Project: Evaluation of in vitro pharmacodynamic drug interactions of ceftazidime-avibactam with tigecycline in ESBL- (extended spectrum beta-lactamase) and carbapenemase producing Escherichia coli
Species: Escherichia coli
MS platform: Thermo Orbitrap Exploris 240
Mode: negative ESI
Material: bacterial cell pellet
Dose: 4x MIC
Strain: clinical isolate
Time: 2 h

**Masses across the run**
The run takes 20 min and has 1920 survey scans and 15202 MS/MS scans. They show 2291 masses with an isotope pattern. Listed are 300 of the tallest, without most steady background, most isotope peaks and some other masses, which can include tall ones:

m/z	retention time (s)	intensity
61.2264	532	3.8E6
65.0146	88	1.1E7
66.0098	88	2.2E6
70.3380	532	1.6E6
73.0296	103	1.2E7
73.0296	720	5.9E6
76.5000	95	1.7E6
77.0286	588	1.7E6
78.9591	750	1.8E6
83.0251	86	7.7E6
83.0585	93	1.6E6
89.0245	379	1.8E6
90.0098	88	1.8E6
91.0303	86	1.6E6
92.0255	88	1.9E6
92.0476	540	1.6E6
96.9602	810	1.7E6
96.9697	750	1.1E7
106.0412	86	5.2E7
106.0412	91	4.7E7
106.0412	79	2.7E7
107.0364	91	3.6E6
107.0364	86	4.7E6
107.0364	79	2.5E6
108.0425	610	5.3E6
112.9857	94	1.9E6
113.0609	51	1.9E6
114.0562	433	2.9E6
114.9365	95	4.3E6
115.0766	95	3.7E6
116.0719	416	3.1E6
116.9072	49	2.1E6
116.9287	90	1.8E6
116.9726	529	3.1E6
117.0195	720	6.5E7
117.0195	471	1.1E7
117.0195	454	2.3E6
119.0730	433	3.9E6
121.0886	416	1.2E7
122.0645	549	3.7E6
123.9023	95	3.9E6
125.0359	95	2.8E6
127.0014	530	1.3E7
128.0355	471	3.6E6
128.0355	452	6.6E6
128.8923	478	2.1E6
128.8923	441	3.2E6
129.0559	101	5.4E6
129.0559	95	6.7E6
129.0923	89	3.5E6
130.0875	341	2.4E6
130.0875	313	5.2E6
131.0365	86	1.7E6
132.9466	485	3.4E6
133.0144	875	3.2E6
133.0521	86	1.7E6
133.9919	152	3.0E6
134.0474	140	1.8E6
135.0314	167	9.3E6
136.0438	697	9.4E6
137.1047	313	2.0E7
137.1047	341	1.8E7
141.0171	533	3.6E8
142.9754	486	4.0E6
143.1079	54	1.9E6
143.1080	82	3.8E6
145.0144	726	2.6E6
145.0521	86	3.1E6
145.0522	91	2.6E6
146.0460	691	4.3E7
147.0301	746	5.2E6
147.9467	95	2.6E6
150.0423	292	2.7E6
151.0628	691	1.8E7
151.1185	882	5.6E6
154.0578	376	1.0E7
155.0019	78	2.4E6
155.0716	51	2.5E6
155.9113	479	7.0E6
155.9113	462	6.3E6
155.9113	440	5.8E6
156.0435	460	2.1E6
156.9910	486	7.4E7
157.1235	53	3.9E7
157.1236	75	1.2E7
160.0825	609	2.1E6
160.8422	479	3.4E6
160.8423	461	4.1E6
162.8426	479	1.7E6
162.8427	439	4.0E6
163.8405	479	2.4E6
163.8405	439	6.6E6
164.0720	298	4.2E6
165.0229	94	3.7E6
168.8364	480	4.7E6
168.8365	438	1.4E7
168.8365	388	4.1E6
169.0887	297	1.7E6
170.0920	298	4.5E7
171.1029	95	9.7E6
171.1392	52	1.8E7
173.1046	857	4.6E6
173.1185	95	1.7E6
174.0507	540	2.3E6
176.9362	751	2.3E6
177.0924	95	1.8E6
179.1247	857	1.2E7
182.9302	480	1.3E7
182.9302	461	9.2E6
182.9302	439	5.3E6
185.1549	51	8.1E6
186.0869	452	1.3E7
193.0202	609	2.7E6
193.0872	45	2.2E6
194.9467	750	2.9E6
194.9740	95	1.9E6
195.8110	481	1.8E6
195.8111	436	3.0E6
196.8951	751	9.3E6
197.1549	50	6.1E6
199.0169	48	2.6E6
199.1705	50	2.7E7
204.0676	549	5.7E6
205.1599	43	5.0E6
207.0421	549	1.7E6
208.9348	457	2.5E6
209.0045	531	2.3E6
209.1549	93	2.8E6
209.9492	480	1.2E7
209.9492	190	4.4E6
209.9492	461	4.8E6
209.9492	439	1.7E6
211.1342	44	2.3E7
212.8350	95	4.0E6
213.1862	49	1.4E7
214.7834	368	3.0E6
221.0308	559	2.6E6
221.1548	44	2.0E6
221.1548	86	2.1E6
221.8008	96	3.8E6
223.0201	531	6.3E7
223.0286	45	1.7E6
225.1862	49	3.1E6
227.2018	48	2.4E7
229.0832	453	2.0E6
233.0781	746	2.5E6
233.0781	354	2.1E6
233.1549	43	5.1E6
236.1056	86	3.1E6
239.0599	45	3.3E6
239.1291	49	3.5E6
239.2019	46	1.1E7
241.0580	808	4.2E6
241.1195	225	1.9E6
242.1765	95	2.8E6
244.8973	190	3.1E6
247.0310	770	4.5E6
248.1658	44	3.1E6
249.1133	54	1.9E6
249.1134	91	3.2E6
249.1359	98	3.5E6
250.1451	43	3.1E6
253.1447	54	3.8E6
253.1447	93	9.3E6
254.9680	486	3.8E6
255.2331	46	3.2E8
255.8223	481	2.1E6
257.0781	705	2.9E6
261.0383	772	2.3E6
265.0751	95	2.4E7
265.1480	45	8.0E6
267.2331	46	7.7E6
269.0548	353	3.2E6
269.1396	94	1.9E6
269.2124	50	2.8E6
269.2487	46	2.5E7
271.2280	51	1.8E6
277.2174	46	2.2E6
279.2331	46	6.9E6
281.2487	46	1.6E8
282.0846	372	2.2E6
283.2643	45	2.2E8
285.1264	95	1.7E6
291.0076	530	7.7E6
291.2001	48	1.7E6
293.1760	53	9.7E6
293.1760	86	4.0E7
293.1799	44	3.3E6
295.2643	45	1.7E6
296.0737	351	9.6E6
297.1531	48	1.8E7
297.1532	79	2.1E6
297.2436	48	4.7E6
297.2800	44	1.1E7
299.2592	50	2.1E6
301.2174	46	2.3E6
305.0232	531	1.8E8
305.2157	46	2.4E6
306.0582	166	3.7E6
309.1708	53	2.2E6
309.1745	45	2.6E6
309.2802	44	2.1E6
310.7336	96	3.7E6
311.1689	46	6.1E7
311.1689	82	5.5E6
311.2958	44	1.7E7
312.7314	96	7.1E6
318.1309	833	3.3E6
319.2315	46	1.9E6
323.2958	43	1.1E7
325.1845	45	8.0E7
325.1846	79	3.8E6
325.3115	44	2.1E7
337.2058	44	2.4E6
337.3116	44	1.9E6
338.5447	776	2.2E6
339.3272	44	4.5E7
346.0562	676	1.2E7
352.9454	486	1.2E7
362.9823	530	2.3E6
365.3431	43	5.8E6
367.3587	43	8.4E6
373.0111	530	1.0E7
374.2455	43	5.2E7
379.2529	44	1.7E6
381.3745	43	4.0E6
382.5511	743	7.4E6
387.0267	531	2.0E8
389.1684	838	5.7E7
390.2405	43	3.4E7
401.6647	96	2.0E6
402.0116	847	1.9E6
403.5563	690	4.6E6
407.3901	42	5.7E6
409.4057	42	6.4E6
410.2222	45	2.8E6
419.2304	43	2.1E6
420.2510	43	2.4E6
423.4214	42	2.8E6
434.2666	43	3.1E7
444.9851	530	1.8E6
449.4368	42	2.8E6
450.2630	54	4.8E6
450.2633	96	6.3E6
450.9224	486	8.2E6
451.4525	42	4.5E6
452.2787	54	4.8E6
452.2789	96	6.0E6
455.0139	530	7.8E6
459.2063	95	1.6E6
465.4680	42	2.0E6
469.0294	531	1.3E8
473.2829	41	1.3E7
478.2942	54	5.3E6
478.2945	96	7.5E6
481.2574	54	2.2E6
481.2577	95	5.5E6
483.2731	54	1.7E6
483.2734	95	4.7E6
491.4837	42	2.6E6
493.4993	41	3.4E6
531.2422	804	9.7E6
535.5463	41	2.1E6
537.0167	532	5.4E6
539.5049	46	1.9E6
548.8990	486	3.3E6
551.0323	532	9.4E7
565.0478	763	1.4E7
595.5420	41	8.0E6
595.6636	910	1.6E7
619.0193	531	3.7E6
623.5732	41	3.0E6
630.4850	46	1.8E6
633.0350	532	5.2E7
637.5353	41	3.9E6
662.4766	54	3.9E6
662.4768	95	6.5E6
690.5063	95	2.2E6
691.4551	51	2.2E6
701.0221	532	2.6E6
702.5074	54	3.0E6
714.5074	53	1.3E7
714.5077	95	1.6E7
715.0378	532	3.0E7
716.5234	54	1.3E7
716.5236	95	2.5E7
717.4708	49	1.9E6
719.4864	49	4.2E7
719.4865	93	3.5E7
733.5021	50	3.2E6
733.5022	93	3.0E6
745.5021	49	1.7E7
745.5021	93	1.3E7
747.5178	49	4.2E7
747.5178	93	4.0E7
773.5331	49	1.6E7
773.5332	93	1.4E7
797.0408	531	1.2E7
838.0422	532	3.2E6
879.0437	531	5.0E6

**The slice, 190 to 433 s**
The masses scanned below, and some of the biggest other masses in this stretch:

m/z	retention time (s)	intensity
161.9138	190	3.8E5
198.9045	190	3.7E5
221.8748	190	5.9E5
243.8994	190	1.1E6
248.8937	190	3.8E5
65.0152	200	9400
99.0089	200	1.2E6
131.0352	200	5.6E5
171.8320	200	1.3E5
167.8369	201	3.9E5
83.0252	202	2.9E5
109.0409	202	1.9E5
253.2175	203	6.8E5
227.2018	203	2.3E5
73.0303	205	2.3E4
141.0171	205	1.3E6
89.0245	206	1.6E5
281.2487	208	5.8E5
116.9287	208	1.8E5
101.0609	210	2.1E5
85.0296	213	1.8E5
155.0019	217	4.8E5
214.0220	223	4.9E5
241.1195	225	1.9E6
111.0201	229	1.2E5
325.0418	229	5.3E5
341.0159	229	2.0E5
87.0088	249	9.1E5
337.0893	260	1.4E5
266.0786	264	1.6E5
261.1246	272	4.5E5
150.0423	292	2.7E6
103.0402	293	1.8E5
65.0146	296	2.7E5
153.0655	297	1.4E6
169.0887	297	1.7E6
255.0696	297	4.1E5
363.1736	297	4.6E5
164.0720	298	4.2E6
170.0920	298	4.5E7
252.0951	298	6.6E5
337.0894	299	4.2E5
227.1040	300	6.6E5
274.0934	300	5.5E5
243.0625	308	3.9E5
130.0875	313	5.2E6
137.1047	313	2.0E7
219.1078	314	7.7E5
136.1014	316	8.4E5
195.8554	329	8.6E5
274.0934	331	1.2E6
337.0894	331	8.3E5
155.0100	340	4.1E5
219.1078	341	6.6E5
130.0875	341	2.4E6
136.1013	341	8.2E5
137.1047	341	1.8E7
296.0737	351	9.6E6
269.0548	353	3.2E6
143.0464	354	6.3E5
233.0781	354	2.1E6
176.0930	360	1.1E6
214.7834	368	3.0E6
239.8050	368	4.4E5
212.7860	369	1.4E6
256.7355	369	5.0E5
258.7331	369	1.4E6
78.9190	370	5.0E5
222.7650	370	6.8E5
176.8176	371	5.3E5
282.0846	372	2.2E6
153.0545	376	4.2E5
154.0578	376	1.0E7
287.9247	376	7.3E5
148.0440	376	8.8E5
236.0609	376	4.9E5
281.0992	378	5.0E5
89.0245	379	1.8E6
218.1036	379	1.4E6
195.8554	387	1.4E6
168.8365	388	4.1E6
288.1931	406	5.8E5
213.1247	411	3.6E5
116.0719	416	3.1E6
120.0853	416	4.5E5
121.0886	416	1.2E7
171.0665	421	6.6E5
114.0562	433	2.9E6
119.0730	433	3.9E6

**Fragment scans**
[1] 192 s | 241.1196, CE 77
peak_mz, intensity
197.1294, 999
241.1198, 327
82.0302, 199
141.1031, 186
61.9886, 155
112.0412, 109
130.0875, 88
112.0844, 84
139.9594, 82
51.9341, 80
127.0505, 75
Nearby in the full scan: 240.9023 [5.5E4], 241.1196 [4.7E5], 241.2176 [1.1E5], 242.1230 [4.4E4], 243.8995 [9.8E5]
Ion formula C11H17N2O4-; adduct and structure open. Confidence 1.00. Class: Carboxylic acids and derivatives.
Peak assignments: 82.0302 = C4H4NO-; 112.0412 = C5H6NO2-; 127.0505 = C5H7N2O2-; 130.0875 = C6H12NO2-; 141.1031 = C7H13N2O-; 197.1294 = C10H17N2O2- (CO2 lost); 241.1198 = C11H17N2O4- precursor

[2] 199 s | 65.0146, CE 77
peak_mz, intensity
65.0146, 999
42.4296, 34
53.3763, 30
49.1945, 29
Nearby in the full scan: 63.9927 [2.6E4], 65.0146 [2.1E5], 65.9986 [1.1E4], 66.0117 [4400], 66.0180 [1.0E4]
Tentative composition C3HN2-. A better scan would help confirm this.

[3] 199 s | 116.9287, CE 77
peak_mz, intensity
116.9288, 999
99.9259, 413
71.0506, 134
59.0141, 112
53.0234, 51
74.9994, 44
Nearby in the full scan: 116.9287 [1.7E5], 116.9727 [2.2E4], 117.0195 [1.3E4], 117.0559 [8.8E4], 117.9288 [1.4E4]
Not annotated.

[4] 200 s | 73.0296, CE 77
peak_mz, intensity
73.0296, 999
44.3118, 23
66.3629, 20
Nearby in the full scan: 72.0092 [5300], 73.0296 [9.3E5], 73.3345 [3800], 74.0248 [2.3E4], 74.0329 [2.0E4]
Tentative composition C3H5O2-. A better scan would help confirm this.

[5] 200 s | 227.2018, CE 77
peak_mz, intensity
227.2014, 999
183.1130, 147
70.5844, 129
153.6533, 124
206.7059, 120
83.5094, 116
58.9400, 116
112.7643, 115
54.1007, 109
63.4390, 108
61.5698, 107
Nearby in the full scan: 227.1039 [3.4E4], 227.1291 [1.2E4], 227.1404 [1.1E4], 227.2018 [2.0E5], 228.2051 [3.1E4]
Tentative composition C14H27O2-. Much of the strong signal is not assigned to this ion.

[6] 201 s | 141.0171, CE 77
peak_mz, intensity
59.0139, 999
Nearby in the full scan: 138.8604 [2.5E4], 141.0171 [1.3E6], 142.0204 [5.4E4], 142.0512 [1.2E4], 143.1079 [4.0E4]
Tentative composition C4H6NaO4-. This ion alone may not settle the call. Confidence 0.84.
Peak assignments: 59.0139 = C2H3O2- (C2H3NaO2 lost)

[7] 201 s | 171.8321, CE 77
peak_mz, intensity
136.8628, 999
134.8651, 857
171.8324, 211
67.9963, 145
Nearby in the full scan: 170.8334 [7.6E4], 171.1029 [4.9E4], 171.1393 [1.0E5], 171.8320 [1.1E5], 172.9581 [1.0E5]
Likely inorganic or metal-containing ion. A better scan would help confirm this. Confidence 0.78.

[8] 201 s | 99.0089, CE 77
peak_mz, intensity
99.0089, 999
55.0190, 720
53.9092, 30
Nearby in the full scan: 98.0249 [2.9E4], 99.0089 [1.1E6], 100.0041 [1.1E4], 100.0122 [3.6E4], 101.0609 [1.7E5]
C4H3O3-; most likely C4H4O3 as [M-H]-. No structure assigned. A better scan would help confirm this. Confidence 0.89.
Peak assignments: 55.0190 = C3H3O- (CO2 lost); 99.0089 = C4H3O3- precursor
Possible structures for C4H4O3 [M-H]- (probability): Succinic anhydride, O=C1CCC(=O)O1, p=0.31; 4-oxooxetane-2-carbaldehyde, O=CC1CC(=O)O1, p=0.06; not listed, p=0.63

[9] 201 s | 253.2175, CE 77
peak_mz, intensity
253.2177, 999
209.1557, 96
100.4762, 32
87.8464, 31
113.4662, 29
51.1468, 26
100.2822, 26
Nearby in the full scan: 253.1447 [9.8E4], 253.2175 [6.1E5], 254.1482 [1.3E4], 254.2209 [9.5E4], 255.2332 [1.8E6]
Ion formula C16H29O2-; adduct and structure open. A better scan would help confirm this.

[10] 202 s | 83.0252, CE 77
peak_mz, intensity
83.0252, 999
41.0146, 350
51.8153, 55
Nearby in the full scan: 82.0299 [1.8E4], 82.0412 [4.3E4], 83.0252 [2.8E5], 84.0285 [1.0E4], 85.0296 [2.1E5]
C3H3N2O-; most likely C3H4N2O as [M-H]-. No structure assigned. A better scan would help confirm this. Confidence 0.91.
Possible structures for C3H4N2O [M-H]- (probability): N-cyanoacetamide, CC(=O)NC#N, p=0.33; not listed, p=0.67

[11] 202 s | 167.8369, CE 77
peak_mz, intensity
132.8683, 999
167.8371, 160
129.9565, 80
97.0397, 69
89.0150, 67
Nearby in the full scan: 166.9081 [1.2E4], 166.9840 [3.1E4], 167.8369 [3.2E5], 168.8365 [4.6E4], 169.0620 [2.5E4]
Likely inorganic or metal-containing ion. Confidence 0.65.

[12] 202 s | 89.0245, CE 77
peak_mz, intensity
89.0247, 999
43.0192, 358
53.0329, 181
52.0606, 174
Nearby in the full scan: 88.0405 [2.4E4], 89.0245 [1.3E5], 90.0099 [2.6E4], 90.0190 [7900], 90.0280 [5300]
Ion formula C3H5O3-; adduct and structure open. Confidence 1.00.
Peak assignments: 43.0192 = C2H3O- (CH2O2 lost); 89.0247 = C3H5O3- precursor

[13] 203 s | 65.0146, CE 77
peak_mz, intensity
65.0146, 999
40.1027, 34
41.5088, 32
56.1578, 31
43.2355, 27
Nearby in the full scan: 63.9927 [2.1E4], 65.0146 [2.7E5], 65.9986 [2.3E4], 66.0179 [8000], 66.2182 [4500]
Ion formula C3HN2-; adduct and structure open. A better scan would help confirm this.

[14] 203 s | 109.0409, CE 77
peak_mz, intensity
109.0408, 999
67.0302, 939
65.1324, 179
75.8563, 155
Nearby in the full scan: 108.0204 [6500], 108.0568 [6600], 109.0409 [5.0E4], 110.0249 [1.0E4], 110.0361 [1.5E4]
C5H5N2O-; most likely C5H6N2O as [M-H]-. No structure assigned. A better scan would help confirm this. Confidence 0.91.
Peak assignments: 67.0302 = C3H3N2- (C2H2O lost); 109.0408 = C5H5N2O- precursor
Possible structures for C5H6N2O [M-H]- (probability): 1-Acetylimidazole, CC(=O)n1ccnc1, p=0.33; 1-imidazol-1-ylethenol, C=C(O)n1ccnc1, p=0.03; not listed, p=0.64

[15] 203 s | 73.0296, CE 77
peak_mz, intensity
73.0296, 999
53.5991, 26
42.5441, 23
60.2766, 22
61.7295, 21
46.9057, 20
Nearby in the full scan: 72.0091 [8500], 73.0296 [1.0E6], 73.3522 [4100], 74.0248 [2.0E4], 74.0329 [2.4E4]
Ion formula C3H5O2-; adduct and structure open. A better scan would help confirm this.

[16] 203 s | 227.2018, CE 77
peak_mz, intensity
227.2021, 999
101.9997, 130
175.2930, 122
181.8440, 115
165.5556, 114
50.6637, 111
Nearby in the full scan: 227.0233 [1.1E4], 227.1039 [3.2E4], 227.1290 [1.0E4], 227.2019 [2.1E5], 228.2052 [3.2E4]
Ion formula C14H27O2-; adduct and structure open. A better scan would help confirm this.

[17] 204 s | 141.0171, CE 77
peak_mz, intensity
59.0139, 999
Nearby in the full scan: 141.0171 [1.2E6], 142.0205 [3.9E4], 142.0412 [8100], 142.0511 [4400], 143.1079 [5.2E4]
Tentative composition C4H6NaO4-. This ion alone may not settle the call. Confidence 0.85.
Peak assignments: 59.0139 = C2H3O2- (C2H3NaO2 lost)

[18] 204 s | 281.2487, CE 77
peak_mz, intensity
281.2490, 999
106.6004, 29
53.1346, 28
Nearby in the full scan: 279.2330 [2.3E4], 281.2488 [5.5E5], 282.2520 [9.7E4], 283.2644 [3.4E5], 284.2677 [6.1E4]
Ion formula C18H33O2-; adduct and structure open. A better scan would help confirm this.

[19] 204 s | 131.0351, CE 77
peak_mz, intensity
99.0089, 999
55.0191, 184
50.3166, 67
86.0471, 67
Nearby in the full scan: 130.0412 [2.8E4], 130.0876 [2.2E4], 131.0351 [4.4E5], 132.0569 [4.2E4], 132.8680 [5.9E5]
Ion formula C5H7O4-; adduct and structure open. Confidence 0.99.
Peak assignments: 55.0191 = C3H3O- (C2H4O3 lost); 99.0089 = C4H3O3- (CH4O lost)

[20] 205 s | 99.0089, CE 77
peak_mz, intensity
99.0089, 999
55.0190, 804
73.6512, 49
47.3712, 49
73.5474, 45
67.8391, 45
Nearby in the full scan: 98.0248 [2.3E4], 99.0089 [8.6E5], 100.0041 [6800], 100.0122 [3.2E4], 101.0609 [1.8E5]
C4H3O3-; most likely C4H4O3 as [M-H]-. No structure assigned. A better scan would help confirm this. Confidence 0.92.
Peak assignments: 55.0190 = C3H3O- (CO2 lost); 99.0089 = C4H3O3- precursor
Possible structures for C4H4O3 [M-H]- (probability): Succinic anhydride, O=C1CCC(=O)O1, p=0.29; 4-oxobut-3-enoic acid, O=C=CCC(=O)O, p=0.04; 3-methyloxirene-2-carboxylic acid, CC1=C(C(=O)O)O1, p=0.04; 2H-oxete-3-carboxylic acid, O=C(O)C1=COC1, p=0.03; not listed, p=0.60

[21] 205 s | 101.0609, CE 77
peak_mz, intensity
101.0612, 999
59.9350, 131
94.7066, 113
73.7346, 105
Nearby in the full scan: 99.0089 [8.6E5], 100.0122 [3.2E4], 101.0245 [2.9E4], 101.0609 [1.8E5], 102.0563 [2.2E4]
Ion formula C5H9O2-; adduct and structure open. A better scan would help confirm this.

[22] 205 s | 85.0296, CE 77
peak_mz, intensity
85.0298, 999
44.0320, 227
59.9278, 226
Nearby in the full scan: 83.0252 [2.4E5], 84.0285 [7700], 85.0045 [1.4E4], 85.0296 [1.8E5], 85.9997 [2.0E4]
Tentative composition C4H5O2-. A better scan would help confirm this.

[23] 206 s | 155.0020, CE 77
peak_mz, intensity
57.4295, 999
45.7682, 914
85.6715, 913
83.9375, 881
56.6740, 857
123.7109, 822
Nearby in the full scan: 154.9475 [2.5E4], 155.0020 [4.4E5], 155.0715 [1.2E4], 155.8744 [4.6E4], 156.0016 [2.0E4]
Tentative composition C3H7O5S-. A better scan would help confirm this. Much of the strong signal is not assigned to this ion.

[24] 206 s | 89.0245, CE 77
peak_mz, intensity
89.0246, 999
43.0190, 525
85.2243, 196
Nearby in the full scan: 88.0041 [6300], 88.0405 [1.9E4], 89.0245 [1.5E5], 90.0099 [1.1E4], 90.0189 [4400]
Ion formula C3H5O3-; adduct and structure open. A better scan would help confirm this. Confidence 0.98.
Peak assignments: 43.0190 = C2H3O- (CH2O2 lost); 89.0246 = C3H5O3- precursor

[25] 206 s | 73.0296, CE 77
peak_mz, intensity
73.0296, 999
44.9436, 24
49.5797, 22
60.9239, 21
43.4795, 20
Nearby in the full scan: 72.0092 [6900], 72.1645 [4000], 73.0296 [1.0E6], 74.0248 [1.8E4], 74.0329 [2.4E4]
Ion formula C3H5O2-; adduct and structure open. A better scan would help confirm this.

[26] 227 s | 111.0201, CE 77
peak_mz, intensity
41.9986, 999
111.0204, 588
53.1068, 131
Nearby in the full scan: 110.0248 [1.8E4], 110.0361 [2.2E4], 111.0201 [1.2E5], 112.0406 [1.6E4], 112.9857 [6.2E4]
Ion formula C4H3N2O2-; adduct and structure open. A better scan would help confirm this. Confidence 0.98.
Peak assignments: 41.9986 = CNO- (C3H3NO lost); 111.0204 = C4H3N2O2- precursor

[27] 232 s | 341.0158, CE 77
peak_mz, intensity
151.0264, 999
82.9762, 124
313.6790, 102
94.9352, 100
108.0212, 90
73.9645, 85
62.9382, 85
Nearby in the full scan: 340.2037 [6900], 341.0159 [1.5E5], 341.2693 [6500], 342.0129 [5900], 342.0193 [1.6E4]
Formula candidates: C14H13O6S2- 0.12.

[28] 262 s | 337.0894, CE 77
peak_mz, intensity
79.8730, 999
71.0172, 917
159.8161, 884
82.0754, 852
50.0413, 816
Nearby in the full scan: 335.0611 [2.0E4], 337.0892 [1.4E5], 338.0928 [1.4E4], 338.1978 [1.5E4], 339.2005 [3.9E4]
Tentative composition C11H17N2O10-. Much of the strong signal is not assigned to this ion.

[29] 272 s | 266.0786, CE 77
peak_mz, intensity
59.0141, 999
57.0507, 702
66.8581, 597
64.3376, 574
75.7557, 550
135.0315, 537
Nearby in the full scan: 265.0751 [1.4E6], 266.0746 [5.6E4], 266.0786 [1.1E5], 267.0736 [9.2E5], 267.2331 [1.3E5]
Tentative composition C11H12N3O5-. Much of the strong signal is not assigned to this ion.

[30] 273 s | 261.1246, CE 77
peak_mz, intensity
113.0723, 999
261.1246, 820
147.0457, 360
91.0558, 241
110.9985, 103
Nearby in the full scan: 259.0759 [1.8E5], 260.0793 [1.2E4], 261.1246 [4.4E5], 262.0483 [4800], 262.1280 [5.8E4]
Ion formula C14H17N2O3-; adduct and structure open. Confidence 1.00. Class: Carboxylic acids and derivatives.
Peak assignments: 91.0558 = C7H7-; 113.0723 = C5H9N2O-; 147.0457 = C9H7O2-; 261.1246 = C14H17N2O3- precursor

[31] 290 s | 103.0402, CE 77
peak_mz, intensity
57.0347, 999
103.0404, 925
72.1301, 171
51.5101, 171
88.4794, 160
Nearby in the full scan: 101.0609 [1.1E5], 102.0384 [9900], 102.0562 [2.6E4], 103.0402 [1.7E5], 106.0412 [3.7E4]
Ion formula C4H7O3-; adduct and structure open. A better scan would help confirm this. Confidence 0.98.
Peak assignments: 57.0347 = C3H5O- (CH2O2 lost); 103.0404 = C4H7O3- precursor

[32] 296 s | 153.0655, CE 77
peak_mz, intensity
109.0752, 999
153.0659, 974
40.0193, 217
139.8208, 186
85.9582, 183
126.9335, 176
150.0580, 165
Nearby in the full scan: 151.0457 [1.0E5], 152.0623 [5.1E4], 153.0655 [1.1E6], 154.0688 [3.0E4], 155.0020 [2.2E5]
Neutral losses: CO2 to 109.0752.

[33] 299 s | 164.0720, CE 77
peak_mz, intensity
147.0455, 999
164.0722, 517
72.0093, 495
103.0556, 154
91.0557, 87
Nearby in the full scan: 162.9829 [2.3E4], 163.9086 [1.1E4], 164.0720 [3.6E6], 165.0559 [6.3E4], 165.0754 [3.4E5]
C9H11NO2, seen as [M-H]-; assigned to Phenylalanine, NC(Cc1ccccc1)C(=O)O. Confidence 0.97. Class: Carboxylic acids and derivatives.
Peak assignments: 72.0093 = C2H2NO2- (C7H8 lost); 91.0557 = C7H7- (*Cc1ccccc1); 103.0556 = C8H7- (CH3NO2 lost); 147.0455 = C9H7O2- (NH3 lost); 164.0722 = C9H10NO2- precursor
Possible structures for C9H11NO2 [M-H]- (probability): Phenylalanine, NC(Cc1ccccc1)C(=O)O, p=0.97; not listed, p=0.03

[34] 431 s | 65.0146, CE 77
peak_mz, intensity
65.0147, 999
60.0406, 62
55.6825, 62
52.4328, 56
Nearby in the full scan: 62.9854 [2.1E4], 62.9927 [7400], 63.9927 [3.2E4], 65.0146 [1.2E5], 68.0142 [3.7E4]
Ion formula C3HN2-; adduct and structure open. This ion alone may not settle the call.

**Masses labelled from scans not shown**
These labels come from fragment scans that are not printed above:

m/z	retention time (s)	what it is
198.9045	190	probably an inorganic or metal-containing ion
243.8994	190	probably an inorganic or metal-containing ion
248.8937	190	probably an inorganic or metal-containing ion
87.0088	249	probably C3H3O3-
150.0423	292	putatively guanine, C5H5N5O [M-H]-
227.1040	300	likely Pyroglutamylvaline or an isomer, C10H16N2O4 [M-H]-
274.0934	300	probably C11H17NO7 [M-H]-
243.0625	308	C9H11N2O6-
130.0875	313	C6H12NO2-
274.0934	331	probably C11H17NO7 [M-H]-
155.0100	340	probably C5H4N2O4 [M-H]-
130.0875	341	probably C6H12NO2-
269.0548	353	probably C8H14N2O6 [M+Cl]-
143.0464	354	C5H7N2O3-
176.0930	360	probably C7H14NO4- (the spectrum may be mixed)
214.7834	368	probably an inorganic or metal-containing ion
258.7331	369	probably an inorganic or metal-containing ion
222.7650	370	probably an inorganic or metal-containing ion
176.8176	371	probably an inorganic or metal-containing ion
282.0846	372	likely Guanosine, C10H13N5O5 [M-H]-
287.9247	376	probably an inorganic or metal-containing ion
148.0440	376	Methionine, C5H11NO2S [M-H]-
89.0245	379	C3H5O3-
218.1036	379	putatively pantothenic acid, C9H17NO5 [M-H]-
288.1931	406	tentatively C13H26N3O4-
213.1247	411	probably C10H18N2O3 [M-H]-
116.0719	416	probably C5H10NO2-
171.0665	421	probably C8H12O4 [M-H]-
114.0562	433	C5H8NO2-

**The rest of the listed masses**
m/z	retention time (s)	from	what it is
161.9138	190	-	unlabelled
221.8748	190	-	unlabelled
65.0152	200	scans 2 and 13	tentatively C3HN2-
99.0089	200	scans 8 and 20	probably C4H4O3 [M-H]-
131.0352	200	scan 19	C5H7O4-
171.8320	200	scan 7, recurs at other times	probably an inorganic or metal-containing ion (perhaps background, or a peak's tail)
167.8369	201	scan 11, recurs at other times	probably an inorganic or metal-containing ion (perhaps background, or a peak's tail)
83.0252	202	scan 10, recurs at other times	probably C3H4N2O [M-H]- (perhaps background, or a peak's tail)
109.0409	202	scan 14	probably C5H6N2O [M-H]-
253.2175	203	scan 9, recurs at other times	probably C16H29O2- (perhaps background, or a peak's tail)
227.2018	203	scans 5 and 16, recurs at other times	tentatively C14H27O2- (the spectrum may be mixed) (perhaps background, or a peak's tail)
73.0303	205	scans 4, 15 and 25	tentatively C3H5O2-
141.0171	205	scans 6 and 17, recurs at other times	tentatively C4H6NaO4- (perhaps background, or a peak's tail)
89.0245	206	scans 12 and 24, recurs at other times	C3H5O3- (perhaps background, or a peak's tail)
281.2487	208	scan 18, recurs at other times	probably C18H33O2- (perhaps background, or a peak's tail)
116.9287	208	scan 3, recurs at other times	unlabelled (perhaps background, or a peak's tail)
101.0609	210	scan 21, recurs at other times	probably C5H9O2- (perhaps background, or a peak's tail)
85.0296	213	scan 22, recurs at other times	tentatively C4H5O2- (perhaps background, or a peak's tail)
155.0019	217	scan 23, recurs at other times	tentatively C3H7O5S- (the spectrum may be mixed) (perhaps background, or a peak's tail)
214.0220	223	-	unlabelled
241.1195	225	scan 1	C11H17N2O4-
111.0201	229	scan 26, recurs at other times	probably C4H3N2O2- (perhaps background, or a peak's tail)
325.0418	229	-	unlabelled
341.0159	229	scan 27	unlabelled
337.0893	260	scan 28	tentatively C11H17N2O10- (the spectrum may be mixed)
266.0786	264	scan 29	tentatively C11H12N3O5- (the spectrum may be mixed)
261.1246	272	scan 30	C14H17N2O3-
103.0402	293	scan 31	probably C4H7O3-
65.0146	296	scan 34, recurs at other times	probably C3HN2- (perhaps background, or a peak's tail)
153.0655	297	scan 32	unlabelled
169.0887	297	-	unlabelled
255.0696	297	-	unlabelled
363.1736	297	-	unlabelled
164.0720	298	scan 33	Phenylalanine, C9H11NO2 [M-H]-
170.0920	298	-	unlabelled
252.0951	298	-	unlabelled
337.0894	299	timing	probably [M+NO3]- of the molecule that gives 274.0934 (C11H17NO7)
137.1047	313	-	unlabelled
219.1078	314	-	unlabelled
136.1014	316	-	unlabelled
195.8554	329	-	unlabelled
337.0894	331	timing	probably [M+NO3]- of the molecule that gives 274.0934 (C11H17NO7)
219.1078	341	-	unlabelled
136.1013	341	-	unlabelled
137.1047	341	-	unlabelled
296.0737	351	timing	probably [M+NO3]- of the molecule that gives 269.0548 (C8H14N2O6)
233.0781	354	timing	probably [M-H]- of the molecule that gives 269.0548 (C8H14N2O6)
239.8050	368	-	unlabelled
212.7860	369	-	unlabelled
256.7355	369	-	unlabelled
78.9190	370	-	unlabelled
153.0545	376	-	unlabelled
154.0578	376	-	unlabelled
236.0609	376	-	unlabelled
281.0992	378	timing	probably [M+NO3]- of the molecule that gives 218.1036 (putatively pantothenic acid)
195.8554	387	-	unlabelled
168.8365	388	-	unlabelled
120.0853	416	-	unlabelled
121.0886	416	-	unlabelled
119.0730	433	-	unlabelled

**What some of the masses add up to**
- At 300 s, 2 masses probably come from one molecule, C11H17NO7: 274.0934 [M-H]- and 337.0894 [M+NO3]-.
- At 331 s, 2 masses probably come from one molecule, C11H17NO7: 274.0934 [M-H]- and 337.0894 [M+NO3]-.
- At 353 s, 3 masses probably come from one molecule, C8H14N2O6: 269.0548 [M+Cl]-, 233.0781 [M-H]- and 296.0737 [M+NO3]-.
- At 379 s, 2 masses probably come from one molecule, putatively pantothenic acid (C9H17NO5): 218.1036 [M-H]- and 281.0992 [M+NO3]-.